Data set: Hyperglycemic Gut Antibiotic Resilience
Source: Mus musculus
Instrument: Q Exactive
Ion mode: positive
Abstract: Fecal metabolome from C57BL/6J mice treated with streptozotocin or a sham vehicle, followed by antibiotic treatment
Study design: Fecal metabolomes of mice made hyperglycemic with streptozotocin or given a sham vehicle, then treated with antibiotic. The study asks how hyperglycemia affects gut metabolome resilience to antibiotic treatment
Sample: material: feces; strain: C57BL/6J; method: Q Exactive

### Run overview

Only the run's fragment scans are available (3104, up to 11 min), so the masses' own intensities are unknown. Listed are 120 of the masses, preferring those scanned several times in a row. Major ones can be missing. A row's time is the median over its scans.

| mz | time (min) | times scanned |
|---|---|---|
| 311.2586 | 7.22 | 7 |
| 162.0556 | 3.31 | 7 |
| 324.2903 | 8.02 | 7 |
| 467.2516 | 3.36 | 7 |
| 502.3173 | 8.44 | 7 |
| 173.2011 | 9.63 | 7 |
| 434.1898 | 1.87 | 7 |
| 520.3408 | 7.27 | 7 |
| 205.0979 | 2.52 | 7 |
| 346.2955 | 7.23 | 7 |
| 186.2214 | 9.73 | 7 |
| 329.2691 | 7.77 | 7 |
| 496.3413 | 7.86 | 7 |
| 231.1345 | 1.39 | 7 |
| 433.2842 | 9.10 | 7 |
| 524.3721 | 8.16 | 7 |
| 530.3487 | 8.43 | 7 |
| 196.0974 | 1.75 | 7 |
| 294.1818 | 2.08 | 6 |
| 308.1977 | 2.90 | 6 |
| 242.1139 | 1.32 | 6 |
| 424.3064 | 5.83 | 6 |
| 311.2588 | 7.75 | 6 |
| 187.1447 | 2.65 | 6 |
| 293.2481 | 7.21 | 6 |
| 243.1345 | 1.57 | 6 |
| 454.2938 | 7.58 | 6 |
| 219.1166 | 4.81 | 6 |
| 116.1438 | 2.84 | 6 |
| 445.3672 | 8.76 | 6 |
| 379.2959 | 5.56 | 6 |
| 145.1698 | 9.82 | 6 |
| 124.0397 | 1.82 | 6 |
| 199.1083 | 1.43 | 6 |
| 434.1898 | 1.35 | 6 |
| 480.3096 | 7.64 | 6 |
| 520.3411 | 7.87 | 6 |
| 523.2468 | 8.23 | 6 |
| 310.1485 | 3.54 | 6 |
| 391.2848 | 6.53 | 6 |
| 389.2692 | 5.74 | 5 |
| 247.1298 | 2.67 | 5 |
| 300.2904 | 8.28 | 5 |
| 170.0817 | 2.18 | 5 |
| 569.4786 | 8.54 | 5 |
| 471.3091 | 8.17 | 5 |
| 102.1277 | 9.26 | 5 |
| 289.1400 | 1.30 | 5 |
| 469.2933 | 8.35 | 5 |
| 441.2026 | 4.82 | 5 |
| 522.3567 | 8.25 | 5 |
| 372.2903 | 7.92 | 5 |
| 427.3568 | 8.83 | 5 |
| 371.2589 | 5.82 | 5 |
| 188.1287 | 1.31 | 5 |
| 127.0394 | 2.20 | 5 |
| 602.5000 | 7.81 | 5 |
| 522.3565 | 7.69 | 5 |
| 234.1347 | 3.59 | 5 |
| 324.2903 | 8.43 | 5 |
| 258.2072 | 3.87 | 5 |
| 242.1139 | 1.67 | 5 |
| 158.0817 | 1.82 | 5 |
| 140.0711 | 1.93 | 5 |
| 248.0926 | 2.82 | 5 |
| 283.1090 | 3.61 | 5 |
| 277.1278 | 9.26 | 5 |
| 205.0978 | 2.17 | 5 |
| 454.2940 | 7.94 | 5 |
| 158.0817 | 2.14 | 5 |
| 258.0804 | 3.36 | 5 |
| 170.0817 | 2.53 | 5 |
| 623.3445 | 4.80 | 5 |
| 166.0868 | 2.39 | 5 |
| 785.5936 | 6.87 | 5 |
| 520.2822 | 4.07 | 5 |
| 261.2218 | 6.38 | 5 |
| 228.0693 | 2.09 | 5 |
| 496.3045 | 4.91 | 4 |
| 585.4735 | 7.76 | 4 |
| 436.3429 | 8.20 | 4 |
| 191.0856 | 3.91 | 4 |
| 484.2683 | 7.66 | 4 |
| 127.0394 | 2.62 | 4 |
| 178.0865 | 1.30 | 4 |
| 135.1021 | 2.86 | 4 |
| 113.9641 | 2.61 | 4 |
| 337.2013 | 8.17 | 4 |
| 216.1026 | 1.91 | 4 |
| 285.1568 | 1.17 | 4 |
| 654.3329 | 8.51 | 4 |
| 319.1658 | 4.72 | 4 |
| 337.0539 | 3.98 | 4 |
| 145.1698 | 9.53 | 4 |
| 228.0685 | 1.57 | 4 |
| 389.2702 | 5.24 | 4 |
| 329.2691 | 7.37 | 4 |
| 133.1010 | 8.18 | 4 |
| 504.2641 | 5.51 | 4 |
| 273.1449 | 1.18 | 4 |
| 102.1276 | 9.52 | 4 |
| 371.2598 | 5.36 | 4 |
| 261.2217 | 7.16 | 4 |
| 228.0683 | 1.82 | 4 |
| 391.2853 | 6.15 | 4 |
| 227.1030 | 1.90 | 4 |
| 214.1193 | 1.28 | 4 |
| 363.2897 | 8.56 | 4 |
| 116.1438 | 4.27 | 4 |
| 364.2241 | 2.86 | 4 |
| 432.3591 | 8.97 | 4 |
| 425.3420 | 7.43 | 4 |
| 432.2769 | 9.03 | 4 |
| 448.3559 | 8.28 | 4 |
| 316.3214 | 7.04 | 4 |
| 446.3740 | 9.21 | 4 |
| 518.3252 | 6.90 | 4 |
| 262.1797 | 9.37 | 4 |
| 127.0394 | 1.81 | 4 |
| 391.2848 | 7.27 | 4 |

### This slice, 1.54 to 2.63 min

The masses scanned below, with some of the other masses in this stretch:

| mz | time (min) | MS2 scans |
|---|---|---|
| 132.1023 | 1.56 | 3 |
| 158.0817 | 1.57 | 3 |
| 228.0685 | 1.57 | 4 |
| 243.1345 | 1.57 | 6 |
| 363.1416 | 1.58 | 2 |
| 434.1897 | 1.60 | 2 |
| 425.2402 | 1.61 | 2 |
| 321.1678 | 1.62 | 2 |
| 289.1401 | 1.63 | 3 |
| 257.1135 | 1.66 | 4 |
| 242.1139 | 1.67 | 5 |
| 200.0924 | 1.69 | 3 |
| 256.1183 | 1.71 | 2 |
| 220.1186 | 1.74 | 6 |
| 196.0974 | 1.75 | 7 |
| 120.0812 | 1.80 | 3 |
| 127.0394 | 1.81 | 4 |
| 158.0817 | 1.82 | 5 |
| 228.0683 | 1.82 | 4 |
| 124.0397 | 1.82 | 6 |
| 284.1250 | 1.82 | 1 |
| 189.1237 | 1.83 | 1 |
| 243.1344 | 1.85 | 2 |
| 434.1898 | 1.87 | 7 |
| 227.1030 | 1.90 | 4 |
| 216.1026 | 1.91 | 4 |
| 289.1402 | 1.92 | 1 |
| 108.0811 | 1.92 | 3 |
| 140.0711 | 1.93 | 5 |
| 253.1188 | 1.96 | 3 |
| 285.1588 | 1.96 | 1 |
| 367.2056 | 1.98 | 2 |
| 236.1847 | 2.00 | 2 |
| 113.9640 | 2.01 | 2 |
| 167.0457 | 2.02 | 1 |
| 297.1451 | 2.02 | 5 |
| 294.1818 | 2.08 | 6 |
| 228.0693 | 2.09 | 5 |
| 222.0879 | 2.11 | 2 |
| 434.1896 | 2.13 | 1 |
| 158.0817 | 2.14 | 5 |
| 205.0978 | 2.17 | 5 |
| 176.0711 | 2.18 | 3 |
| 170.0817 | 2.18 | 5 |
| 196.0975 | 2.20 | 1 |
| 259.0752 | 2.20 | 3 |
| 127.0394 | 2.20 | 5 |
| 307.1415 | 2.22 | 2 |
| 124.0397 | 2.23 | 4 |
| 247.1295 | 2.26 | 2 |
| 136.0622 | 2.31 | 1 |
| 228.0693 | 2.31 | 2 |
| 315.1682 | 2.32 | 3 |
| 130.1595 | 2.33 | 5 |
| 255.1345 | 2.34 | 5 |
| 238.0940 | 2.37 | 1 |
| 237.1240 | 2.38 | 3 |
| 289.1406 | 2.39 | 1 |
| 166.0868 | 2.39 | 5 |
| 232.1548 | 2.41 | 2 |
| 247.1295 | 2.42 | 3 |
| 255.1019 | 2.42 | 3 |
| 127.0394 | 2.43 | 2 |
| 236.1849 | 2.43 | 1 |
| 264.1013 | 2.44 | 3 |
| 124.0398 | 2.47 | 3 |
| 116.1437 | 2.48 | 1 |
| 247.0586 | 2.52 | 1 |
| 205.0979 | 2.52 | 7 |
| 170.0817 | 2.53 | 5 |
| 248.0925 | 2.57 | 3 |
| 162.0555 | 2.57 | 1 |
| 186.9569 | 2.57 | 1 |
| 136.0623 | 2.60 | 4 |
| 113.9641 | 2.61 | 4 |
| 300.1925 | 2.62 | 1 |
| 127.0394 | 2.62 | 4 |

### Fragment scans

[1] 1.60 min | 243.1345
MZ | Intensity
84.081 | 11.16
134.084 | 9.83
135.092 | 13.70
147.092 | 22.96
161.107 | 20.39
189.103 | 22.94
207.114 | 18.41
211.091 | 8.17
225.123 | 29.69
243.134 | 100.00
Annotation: Likely formula C11H18N2O4 ([M+H]+, ion C11H19N2O4+). Estimated probability 0.95. Class: Diazines.
Peak assignments: 84.081 C5H10N+ | 134.084 C8H10N2+• | 135.092 C8H11N2+ | 147.092 C9H11N2+ | 161.107 C10H13N2+ | 189.103 C11H13N2O+ | 207.114 C11H15N2O2+ | 225.123 C11H17N2O3+ | 243.134 C11H19N2O4+ precursor

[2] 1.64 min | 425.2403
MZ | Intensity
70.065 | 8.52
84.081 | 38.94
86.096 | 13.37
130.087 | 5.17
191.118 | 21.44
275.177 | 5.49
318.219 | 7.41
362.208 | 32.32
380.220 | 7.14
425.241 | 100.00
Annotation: Ion formula C20H33N4O6+; adduct and structure open. Estimated probability 0.92. Class: Carboxylic acids and derivatives.
Peak assignments: 70.065 C4H8N+ | 84.081 C5H10N+ | 86.096 C5H12N+ | 130.087 C6H12NO2+ | 191.118 C11H15N2O+ | 275.177 C16H23N2O2+ | 318.219 C18H28N3O2+ | 362.208 C19H28N3O4+ | 380.220 C19H30N3O5+ | 425.241 C20H33N4O6+ precursor

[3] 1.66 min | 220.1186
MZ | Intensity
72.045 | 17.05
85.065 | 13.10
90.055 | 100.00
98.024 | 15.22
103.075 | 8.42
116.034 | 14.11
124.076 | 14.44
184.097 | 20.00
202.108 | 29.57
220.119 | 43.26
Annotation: [M+H]+, C9H17NO5, CC(C)(CO)C(O)C(=O)NCCC(=O)O, pantothenic acid [level 2]. Class: Organic oxygen compounds / Organooxygen compounds.
Peak assignments: 72.045 C3H6NO+ | 85.065 C5H9O+ | 90.055 C3H8NO2+ | 98.024 C4H4NO2+ | 103.075 C5H11O2+ from *C(O)C(C)(C)CO | 116.034 C4H6NO3+ from *C(=O)NCCC(=O)O | 124.076 C7H10NO+ | 184.097 C9H14NO3+ | 202.108 C9H16NO4+ | 220.119 C9H18NO5+ precursor

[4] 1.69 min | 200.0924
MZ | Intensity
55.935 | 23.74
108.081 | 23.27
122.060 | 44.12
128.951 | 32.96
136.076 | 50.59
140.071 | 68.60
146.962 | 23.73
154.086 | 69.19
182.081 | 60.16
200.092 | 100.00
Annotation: Likely formula C9H13NO4 ([M+H]+, ion C9H14NO4+). Estimated probability 0.70.
Peak assignments: 108.081 C7H10N+ | 122.060 C7H8NO+ | 136.076 C8H10NO+ | 140.071 C7H10NO2+ | 154.086 C8H12NO2+ | 182.081 C9H12NO3+ | 200.092 C9H14NO4+ precursor

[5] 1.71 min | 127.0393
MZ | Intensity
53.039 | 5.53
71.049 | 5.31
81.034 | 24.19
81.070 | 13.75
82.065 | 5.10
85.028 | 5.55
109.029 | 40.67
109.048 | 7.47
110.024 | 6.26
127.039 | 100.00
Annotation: Ion formula C6H7O3+; adduct and structure open. Estimated probability 1.00.
Peak assignments: 53.039 C4H5+ | 71.049 C4H7O+ | 81.034 C5H5O+ | 85.028 C4H5O2+ | 109.029 C6H5O2+ | 127.039 C6H7O3+ precursor

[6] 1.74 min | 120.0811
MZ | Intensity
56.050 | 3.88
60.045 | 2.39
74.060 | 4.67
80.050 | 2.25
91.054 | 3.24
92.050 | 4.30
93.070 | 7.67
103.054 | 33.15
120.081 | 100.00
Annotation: Ion formula C8H10N+; adduct and structure open. Estimated probability 1.00.
Peak assignments: 56.050 C3H6N+ | 80.050 C5H6N+ | 91.054 C7H7+ | 92.050 C6H6N+ | 93.070 C7H9+ | 103.054 C8H7+ | 120.081 C8H10N+ precursor

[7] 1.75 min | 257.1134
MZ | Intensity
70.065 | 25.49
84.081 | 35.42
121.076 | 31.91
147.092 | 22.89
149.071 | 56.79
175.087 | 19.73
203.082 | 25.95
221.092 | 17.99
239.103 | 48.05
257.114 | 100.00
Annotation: Likely formula C11H16N2O5 ([M+H]+, ion C11H17N2O5+). Estimated probability 0.97.
Peak assignments: 70.065 C4H8N+ | 84.081 C5H10N+ | 121.076 C7H9N2+ | 147.092 C9H11N2+ | 149.071 C8H9N2O+ | 175.087 C10H11N2O+ | 203.082 C11H11N2O2+ | 221.092 C11H13N2O3+ | 239.103 C11H15N2O4+ | 257.114 C11H17N2O5+ precursor

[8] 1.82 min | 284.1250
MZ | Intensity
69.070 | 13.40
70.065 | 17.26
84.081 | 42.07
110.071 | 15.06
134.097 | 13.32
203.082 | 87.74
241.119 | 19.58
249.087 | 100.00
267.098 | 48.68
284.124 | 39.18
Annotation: Best ion formula, uncertain: C12H18N3O5+. Estimated probability 0.74.
Peak assignments: 69.070 C5H9+ | 70.065 C4H8N+ | 84.081 C5H10N+ | 110.071 C5H8N3+ | 134.097 C9H12N+ | 203.082 C11H11N2O2+ | 241.119 C11H17N2O4+ | 249.087 C12H13N2O4+ | 267.098 C12H15N2O5+ | 284.124 C12H18N3O5+ precursor

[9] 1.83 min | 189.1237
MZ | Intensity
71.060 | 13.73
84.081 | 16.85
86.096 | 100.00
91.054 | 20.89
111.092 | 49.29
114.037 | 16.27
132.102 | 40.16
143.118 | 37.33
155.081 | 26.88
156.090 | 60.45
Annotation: Likely formula C8H16N2O3 ([M+H]+, ion C8H17N2O3+). Estimated probability 0.88. Class: Carboxylic acids and derivatives.
Peak assignments: 71.060 C3H7N2+ | 84.081 C5H10N+ | 86.096 C5H12N+ | 91.054 C7H7+ | 111.092 C6H11N2+ | 132.102 C6H14NO2+ | 143.118 C7H15N2O+ | 155.081 C7H11N2O2+
Chance of each structure for C8H16N2O3 [M+H]+: Gly-Ile, CCC(C)C(NC(=O)CN)C(=O)O: 0.14 | Gly-Leu, CC(C)CC(NC(=O)CN)C(=O)O: 0.12 | not listed: 0.74

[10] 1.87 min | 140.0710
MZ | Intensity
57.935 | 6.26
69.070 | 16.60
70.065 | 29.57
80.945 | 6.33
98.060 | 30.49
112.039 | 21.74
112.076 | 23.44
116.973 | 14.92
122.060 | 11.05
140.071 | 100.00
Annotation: Ion formula C7H10NO2+; adduct and structure open. Estimated probability 1.00.
Peak assignments: 69.070 C5H9+ | 70.065 C4H8N+ | 98.060 C5H8NO+ | 112.039 C5H6NO2+ | 112.076 C6H10NO+ | 122.060 C7H8NO+ | 140.071 C7H10NO2+ precursor

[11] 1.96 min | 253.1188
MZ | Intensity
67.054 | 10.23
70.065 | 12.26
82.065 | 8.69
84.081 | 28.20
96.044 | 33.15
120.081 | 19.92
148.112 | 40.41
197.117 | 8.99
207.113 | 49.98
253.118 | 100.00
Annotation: Ion formula C12H17N2O4+; adduct and structure open. Estimated probability 0.98. Class: Carboxylic acids and derivatives.
Peak assignments: 67.054 C5H7+ | 70.065 C4H8N+ | 82.065 C5H8N+ | 84.081 C5H10N+ | 96.044 C5H6NO+ | 120.081 C8H10N+ | 148.112 C10H14N+ | 197.117 C11H17O3+ | 207.113 C11H15N2O2+ | 253.118 C12H17N2O4+ precursor

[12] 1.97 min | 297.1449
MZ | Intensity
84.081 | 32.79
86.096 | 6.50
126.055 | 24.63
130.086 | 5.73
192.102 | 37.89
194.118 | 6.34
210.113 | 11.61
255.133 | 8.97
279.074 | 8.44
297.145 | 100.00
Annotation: Likely formula C14H20N2O5 ([M+H]+, ion C14H21N2O5+). Estimated probability 0.95. Class: Carboxylic acids and derivatives.
Peak assignments: 84.081 C5H10N+ | 86.096 C5H12N+ | 126.055 C6H8NO2+ | 130.086 C6H12NO2+ | 192.102 C11H14NO2+ | 194.118 C11H16NO2+ | 210.113 C11H16NO3+ | 255.133 C12H19N2O4+ | 297.145 C14H21N2O5+ precursor
Chance of each structure for C14H20N2O5 [M+H]+: CC(=O)NC(CCCCn1cc(O)c(=O)cc1C)C(=O)O (in silico): 0.07 | CC(=O)NC(CCCCn1ccc(=O)c(O)c1C)C(=O)O (in silico): 0.05 | CC(=O)NC(CCCCNCC(=O)c1ccco1)C(=O)O (in silico): 0.04 | not listed: 0.84

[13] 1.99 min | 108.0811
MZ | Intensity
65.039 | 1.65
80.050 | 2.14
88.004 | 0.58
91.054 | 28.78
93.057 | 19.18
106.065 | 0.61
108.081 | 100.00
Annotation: Likely formula C7H9N ([M+H]+, ion C7H10N+). Estimated probability 0.99. Class: Benzene and substituted derivatives.
Peak assignments: 65.039 C5H5+ | 80.050 C5H6N+ | 91.054 C7H7+ | 93.057 C6H7N+• | 108.081 C7H10N+ precursor
Chance of each structure for C7H9N [M+H]+: o-Toluidine, Cc1ccccc1N: 0.17 | 4-Methylaniline, Cc1ccc(N)cc1: 0.13 | not listed: 0.70

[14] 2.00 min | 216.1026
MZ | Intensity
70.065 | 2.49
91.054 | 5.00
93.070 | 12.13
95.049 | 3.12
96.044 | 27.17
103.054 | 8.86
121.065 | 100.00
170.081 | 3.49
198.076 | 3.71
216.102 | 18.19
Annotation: Likely formula C13H13NO2 ([M+H]+, ion C13H14NO2+). Estimated probability 0.79. Class: Pyridines and derivatives.
Peak assignments: 91.054 C7H7+ | 93.070 C7H9+ | 96.044 C5H6NO+ | 103.054 C8H7+ | 121.065 C8H9O+ | 216.102 C13H14NO2+ precursor
Chance of each structure for C13H14NO2 [M]+: Oc1ccc(CC[n+]2cccc(O)c2)cc1 (in silico): 0.19 | not listed: 0.81

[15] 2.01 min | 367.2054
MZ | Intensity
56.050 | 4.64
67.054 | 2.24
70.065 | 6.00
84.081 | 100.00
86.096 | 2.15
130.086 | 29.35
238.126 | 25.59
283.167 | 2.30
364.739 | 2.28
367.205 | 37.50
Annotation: Best ion formula, uncertain: C19H31N2O3S+. Estimated probability 0.62.
Peak assignments: 56.050 C3H6N+ | 70.065 C4H8N+ | 84.081 C5H10N+ | 130.086 C6H12NO2+ | 238.126 C13H20NOS+ | 367.205 C19H31N2O3S+ precursor

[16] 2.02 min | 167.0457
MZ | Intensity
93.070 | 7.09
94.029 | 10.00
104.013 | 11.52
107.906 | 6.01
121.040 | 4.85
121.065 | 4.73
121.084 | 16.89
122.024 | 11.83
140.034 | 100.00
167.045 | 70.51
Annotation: Likely formula C7H6N2O3 ([M+H]+, ion C7H7N2O3+). Estimated probability 0.95. Class: Pyridines and derivatives.
Peak assignments: 94.029 C5H4NO+ | 121.040 C6H5N2O+ | 122.024 C6H4NO2+ | 140.034 C6H6NO3+ | 167.045 C7H7N2O3+ precursor
Chance of each structure for C7H6N2O3 [M+H]+: 6-carbamoylpyridine-2-carboxylic acid, NC(=O)c1cccc(C(=O)O)n1: 0.14 | 2-carbamoylpyridine-4-carboxylic acid, NC(=O)c1cc(C(=O)O)ccn1: 0.05 | not listed: 0.81

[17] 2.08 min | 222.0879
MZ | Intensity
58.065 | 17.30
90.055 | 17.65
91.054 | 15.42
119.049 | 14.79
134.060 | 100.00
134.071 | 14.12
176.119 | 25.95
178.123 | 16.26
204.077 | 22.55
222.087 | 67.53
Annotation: Best ion formula, uncertain: C10H12N3O3+. Estimated probability 0.59.
Peak assignments: 58.065 C3H8N+ | 90.055 C3H8NO2+ | 91.054 C7H7+ | 119.049 C8H7O+ | 134.060 C8H8NO+ | 134.071 C7H8N3+ | 204.077 C10H10N3O2+ | 222.087 C10H12N3O3+ precursor

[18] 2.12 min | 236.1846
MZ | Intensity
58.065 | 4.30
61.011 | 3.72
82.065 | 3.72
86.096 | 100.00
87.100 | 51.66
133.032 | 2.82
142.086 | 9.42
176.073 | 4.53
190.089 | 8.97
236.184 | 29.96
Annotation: By mass alone: 86.096 C5H12N+. Commonly read as 86.096 (leucine or isoleucine immonium), though other structures fit.

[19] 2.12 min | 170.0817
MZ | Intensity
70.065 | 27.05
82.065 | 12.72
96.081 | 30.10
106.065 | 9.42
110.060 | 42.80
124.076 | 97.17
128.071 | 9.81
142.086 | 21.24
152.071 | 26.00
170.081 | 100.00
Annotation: Ion formula C8H12NO3+; adduct and structure open. Estimated probability 1.00.
Peak assignments: 70.065 C4H8N+ | 82.065 C5H8N+ | 96.081 C6H10N+ | 106.065 C7H8N+ | 110.060 C6H8NO+ | 124.076 C7H10NO+ | 128.071 C6H10NO2+ | 142.086 C7H12NO2+ | 152.071 C8H10NO2+ | 170.081 C8H12NO3+ precursor

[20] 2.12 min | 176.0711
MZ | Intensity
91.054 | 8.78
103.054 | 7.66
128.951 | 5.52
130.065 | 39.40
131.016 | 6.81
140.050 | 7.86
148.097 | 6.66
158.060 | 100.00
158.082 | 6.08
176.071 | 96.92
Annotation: Likely formula C10H9NO2 ([M+H]+, ion C10H10NO2+). Estimated probability 0.88.
Peak assignments: 91.054 C7H7+ | 103.054 C8H7+ | 130.065 C9H8N+ | 140.050 C10H6N+ | 158.060 C10H8NO+ | 176.071 C10H10NO2+ precursor

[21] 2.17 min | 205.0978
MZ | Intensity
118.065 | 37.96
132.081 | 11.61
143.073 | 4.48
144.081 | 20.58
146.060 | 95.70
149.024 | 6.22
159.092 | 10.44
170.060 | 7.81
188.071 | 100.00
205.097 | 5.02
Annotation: Level 2: Tryptophan | C11H12N2O2 | [M+H]+ | NC(Cc1c[nH]c2ccccc12)C(=O)O. (Indoles and derivatives).
Peak assignments: 118.065 C8H8N+ from *c1c[nH]c2ccccc12 | 132.081 C9H10N+ from *Cc1c[nH]c2ccccc12 | 144.081 C10H10N+ | 146.060 C9H8NO+ | 159.092 C10H11N2+ tryptophan immonium | 170.060 C11H8NO+ | 188.071 C11H10NO2+ | 205.097 C11H13N2O2+ precursor

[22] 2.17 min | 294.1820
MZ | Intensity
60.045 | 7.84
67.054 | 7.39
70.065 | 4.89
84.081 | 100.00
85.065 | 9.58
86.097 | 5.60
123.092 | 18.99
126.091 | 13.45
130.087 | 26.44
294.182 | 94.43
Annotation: Best ion formula, uncertain: C15H24N3O3+. Estimated probability 0.71. Class: Carboxylic acids and derivatives.
Peak assignments: 60.045 C2H6NO+ | 67.054 C5H7+ | 70.065 C4H8N+ | 84.081 C5H10N+ | 85.065 C5H9O+ | 86.097 C5H12N+ | 123.092 C7H11N2+ | 126.091 C7H12NO+ | 130.087 C6H12NO2+ | 294.182 C15H24N3O3+ precursor
Chance of each structure for C15H24N3O3 [M]+: CC(=O)NC(CCCC[n+]1ccc(N(C)C)cc1)C(=O)O (in silico): 0.14 | not listed: 0.86

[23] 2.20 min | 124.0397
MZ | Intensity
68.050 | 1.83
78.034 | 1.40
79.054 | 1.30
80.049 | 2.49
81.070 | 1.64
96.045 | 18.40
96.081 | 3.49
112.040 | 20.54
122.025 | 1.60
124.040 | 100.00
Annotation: Ion formula C6H6NO2+; adduct and structure open. Estimated probability 1.00.
Peak assignments: 68.050 C4H6N+ | 78.034 C5H4N+ | 80.049 C5H6N+ | 96.045 C5H6NO+ | 124.040 C6H6NO2+ precursor

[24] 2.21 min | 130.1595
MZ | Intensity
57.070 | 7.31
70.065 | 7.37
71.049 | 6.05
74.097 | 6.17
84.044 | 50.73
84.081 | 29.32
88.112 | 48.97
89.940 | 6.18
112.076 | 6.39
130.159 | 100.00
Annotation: Best ion formula, uncertain: C8H20N+.

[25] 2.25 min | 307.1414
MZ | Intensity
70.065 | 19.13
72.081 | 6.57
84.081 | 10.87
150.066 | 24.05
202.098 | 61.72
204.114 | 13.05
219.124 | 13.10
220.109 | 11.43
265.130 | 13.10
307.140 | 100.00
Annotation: Formula candidates: C14H19N4O4+, score 0.74. If right, neutral C14H18N4O4, [M+H]+. Under C14H19N4O4+: fragment formulas: 265.130 C12H17N4O3+, 220.109 C11H14N3O2+, 219.124 C11H15N4O+, 204.114 C11H14N3O+, 202.098 C11H12N3O+, 150.066 C7H8N3O+, 84.081 C5H10N+, 72.081 C4H10N+, 70.065 C4H8N+. Precursor loses C2H2O to 265.130.

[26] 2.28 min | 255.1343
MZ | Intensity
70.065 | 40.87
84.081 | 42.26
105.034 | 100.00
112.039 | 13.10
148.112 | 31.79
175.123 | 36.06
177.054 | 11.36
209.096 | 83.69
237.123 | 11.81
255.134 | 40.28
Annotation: Likely formula C12H18N2O4 ([M+H]+, ion C12H19N2O4+). Estimated probability 0.75.
Peak assignments: 70.065 C4H8N+ | 84.081 C5H10N+ | 105.034 C7H5O+ | 112.039 C5H6NO2+ | 148.112 C10H14N+ | 175.123 C11H15N2+ | 177.054 C10H9O3+ | 237.123 C12H17N2O3+ | 255.134 C12H19N2O4+ precursor

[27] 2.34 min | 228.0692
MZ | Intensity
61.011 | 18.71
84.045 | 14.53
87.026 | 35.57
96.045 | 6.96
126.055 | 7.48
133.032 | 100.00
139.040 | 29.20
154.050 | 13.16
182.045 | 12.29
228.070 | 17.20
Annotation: Best ion formula, uncertain: C10H14NO3S+. Estimated probability 0.83.
Peak assignments: 61.011 C2H5S+ | 84.045 C4H6NO+ | 87.026 C4H7S+ | 96.045 C5H6NO+ | 126.055 C6H8NO2+ | 133.032 C5H9O2S+ | 139.040 C7H7O3+ | 154.050 C7H8NO3+ | 228.070 C10H14NO3S+ precursor
Chance of each structure for C10H14NO3S [M]+: CSCCC(C(=O)O)[n+]1cccc(O)c1 (in silico): 0.21 | not listed: 0.79

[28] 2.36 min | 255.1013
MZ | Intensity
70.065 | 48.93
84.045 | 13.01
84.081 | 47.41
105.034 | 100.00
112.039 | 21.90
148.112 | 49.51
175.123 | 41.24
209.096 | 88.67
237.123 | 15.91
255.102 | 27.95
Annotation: Precursor loses CH2O2 to 209.096. By mass alone: 148.112 C10H14N+, 84.081 C5H10N+, 84.045 C4H6NO+, 70.065 C4H8N+. Commonly read as 84.081 (lysine or pipecolate immonium), 70.065 (proline immonium), though other structures fit.

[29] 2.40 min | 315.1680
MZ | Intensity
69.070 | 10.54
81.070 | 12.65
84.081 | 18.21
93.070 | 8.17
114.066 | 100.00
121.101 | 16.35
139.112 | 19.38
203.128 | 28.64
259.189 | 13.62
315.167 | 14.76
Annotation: Formula candidates: C13H23N4O5+, score 0.40. By mass alone: 139.112 C9H15O+, 121.101 C9H13+, 114.066 C4H8N3O+, 93.070 C7H9+, 84.081 C5H10N+, 81.070 C6H9+, 69.070 C5H9+. Commonly read as 84.081 (lysine or pipecolate immonium), though other structures fit.

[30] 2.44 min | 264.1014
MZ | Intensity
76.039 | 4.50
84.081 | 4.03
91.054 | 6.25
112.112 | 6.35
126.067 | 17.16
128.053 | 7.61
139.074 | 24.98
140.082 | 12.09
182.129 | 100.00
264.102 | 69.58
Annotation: Formula candidates: C9H18N3O4S+, score 0.72. If right, neutral C9H17N3O4S, [M+H]+. Under C9H18N3O4S+: fragments: 182.129 C9H16N3O+, 140.082 C6H10N3O+, 128.053 C6H10NS+, 126.067 C5H8N3O+, 112.112 C7H14N+, 91.054 C7H7+, 84.081 C5H10N+, 76.039 C2H6NO2+.

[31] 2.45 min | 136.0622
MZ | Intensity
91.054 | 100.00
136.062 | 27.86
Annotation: Ion formula C5H6N5+; adduct and structure open. Some main peaks are unassigned, so the spectrum may be mixed.

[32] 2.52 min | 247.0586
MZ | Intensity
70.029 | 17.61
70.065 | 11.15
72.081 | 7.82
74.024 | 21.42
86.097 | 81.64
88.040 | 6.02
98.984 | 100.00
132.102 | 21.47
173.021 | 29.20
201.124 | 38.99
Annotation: By mass alone: 88.040 C3H6NO2+, 86.097 C5H12N+, 74.024 C2H4NO2+, 72.081 C4H10N+, 70.065 C4H8N+, 70.029 C3H4NO+. Commonly read as 86.097 (leucine or isoleucine immonium), though other structures fit.

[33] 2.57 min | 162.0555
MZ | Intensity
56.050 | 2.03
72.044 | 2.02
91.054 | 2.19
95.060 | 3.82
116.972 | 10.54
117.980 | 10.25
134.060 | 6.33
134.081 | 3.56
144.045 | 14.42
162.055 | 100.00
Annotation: Likely formula C9H7NO2 ([M+H]+, ion C9H8NO2+).

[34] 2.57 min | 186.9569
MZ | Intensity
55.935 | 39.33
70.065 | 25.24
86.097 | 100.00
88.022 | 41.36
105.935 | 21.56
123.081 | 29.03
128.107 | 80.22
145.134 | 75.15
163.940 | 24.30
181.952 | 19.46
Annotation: Reads as inorganic or metal-containing ion. This scan alone may not settle the call. Estimated probability 0.78.

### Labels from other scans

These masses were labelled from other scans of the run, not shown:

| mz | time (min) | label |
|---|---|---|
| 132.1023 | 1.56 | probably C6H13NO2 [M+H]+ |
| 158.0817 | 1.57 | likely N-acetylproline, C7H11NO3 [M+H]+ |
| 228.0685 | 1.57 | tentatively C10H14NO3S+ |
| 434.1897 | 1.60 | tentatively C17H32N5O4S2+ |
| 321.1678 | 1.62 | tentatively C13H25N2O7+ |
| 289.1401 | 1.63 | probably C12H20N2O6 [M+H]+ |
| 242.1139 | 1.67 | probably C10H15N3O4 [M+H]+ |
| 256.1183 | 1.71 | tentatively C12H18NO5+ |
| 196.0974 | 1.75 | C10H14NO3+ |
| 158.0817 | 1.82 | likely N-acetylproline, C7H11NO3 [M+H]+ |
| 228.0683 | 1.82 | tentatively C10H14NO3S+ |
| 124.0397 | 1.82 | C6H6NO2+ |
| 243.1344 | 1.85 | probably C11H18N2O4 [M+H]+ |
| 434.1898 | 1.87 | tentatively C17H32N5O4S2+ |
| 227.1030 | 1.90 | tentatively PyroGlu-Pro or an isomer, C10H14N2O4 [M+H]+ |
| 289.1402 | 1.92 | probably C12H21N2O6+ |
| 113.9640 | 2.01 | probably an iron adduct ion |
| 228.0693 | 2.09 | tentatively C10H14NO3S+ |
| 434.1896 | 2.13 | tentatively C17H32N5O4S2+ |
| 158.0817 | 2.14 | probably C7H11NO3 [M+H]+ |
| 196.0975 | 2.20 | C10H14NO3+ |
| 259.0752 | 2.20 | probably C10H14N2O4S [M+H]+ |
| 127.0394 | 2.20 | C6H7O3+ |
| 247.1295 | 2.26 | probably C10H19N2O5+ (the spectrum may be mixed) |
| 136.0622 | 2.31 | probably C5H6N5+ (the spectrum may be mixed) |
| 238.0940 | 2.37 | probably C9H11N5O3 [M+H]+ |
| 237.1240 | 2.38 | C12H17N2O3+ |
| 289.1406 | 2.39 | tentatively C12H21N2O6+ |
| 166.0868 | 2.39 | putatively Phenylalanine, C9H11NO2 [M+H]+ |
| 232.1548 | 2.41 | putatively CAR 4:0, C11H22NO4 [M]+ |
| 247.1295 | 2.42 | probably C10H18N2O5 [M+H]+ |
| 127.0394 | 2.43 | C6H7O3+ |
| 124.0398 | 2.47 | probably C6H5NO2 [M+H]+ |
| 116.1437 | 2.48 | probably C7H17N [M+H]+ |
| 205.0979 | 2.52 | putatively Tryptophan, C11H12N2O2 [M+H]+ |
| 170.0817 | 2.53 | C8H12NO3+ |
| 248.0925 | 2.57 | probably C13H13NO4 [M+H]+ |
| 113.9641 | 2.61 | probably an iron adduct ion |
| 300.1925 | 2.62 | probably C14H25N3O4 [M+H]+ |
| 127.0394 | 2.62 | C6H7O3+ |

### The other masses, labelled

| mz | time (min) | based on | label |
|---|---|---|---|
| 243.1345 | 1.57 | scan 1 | probably C11H18N2O4 [M+H]+ |
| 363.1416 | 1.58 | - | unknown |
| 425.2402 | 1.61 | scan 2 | C20H33N4O6+ |
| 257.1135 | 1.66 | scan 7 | probably C11H16N2O5 [M+H]+ |
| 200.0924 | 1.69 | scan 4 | probably C9H13NO4 [M+H]+ |
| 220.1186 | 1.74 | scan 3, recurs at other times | putatively pantothenic acid, C9H17NO5 [M+H]+ (perhaps background, or a peak's tail) |
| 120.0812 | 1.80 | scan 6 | C8H10N+ |
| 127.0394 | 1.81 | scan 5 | C6H7O3+ |
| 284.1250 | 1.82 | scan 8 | tentatively C12H18N3O5+ |
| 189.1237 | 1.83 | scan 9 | probably C8H16N2O3 [M+H]+ |
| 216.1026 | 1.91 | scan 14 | probably C13H13NO2 [M+H]+ |
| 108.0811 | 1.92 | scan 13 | probably C7H9N [M+H]+ |
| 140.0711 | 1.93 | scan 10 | C7H10NO2+ |
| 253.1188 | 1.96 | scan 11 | C12H17N2O4+ |
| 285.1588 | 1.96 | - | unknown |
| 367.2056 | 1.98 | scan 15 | tentatively C19H31N2O3S+ |
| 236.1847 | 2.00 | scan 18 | unknown |
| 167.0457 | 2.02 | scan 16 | probably C7H6N2O3 [M+H]+ |
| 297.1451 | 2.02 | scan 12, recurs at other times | probably C14H20N2O5 [M+H]+ (perhaps background, or a peak's tail) |
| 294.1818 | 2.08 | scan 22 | tentatively C15H24N3O3+ |
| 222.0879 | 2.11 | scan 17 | tentatively C10H12N3O3+ |
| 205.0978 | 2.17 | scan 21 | putatively Tryptophan, C11H12N2O2 [M+H]+ |
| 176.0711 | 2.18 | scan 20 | probably C10H9NO2 [M+H]+ |
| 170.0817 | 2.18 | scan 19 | C8H12NO3+ |
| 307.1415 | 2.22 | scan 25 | unknown |
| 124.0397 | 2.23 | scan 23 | C6H6NO2+ |
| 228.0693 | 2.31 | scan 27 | tentatively C10H14NO3S+ |
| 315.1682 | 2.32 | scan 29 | unknown |
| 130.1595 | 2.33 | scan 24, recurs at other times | tentatively C8H20N+ (perhaps background, or a peak's tail) |
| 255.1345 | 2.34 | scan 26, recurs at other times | probably C12H18N2O4 [M+H]+ (perhaps background, or a peak's tail) |
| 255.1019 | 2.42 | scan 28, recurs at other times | unknown (perhaps background, or a peak's tail) |
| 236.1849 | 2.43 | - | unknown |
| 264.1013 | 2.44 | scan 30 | unknown |
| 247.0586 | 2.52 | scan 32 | unknown |
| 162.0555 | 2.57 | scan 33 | probably C9H7NO2 [M+H]+ |
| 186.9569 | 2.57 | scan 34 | probably an inorganic or metal-containing ion |
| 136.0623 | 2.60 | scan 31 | probably C5H6N5+ (the spectrum may be mixed) |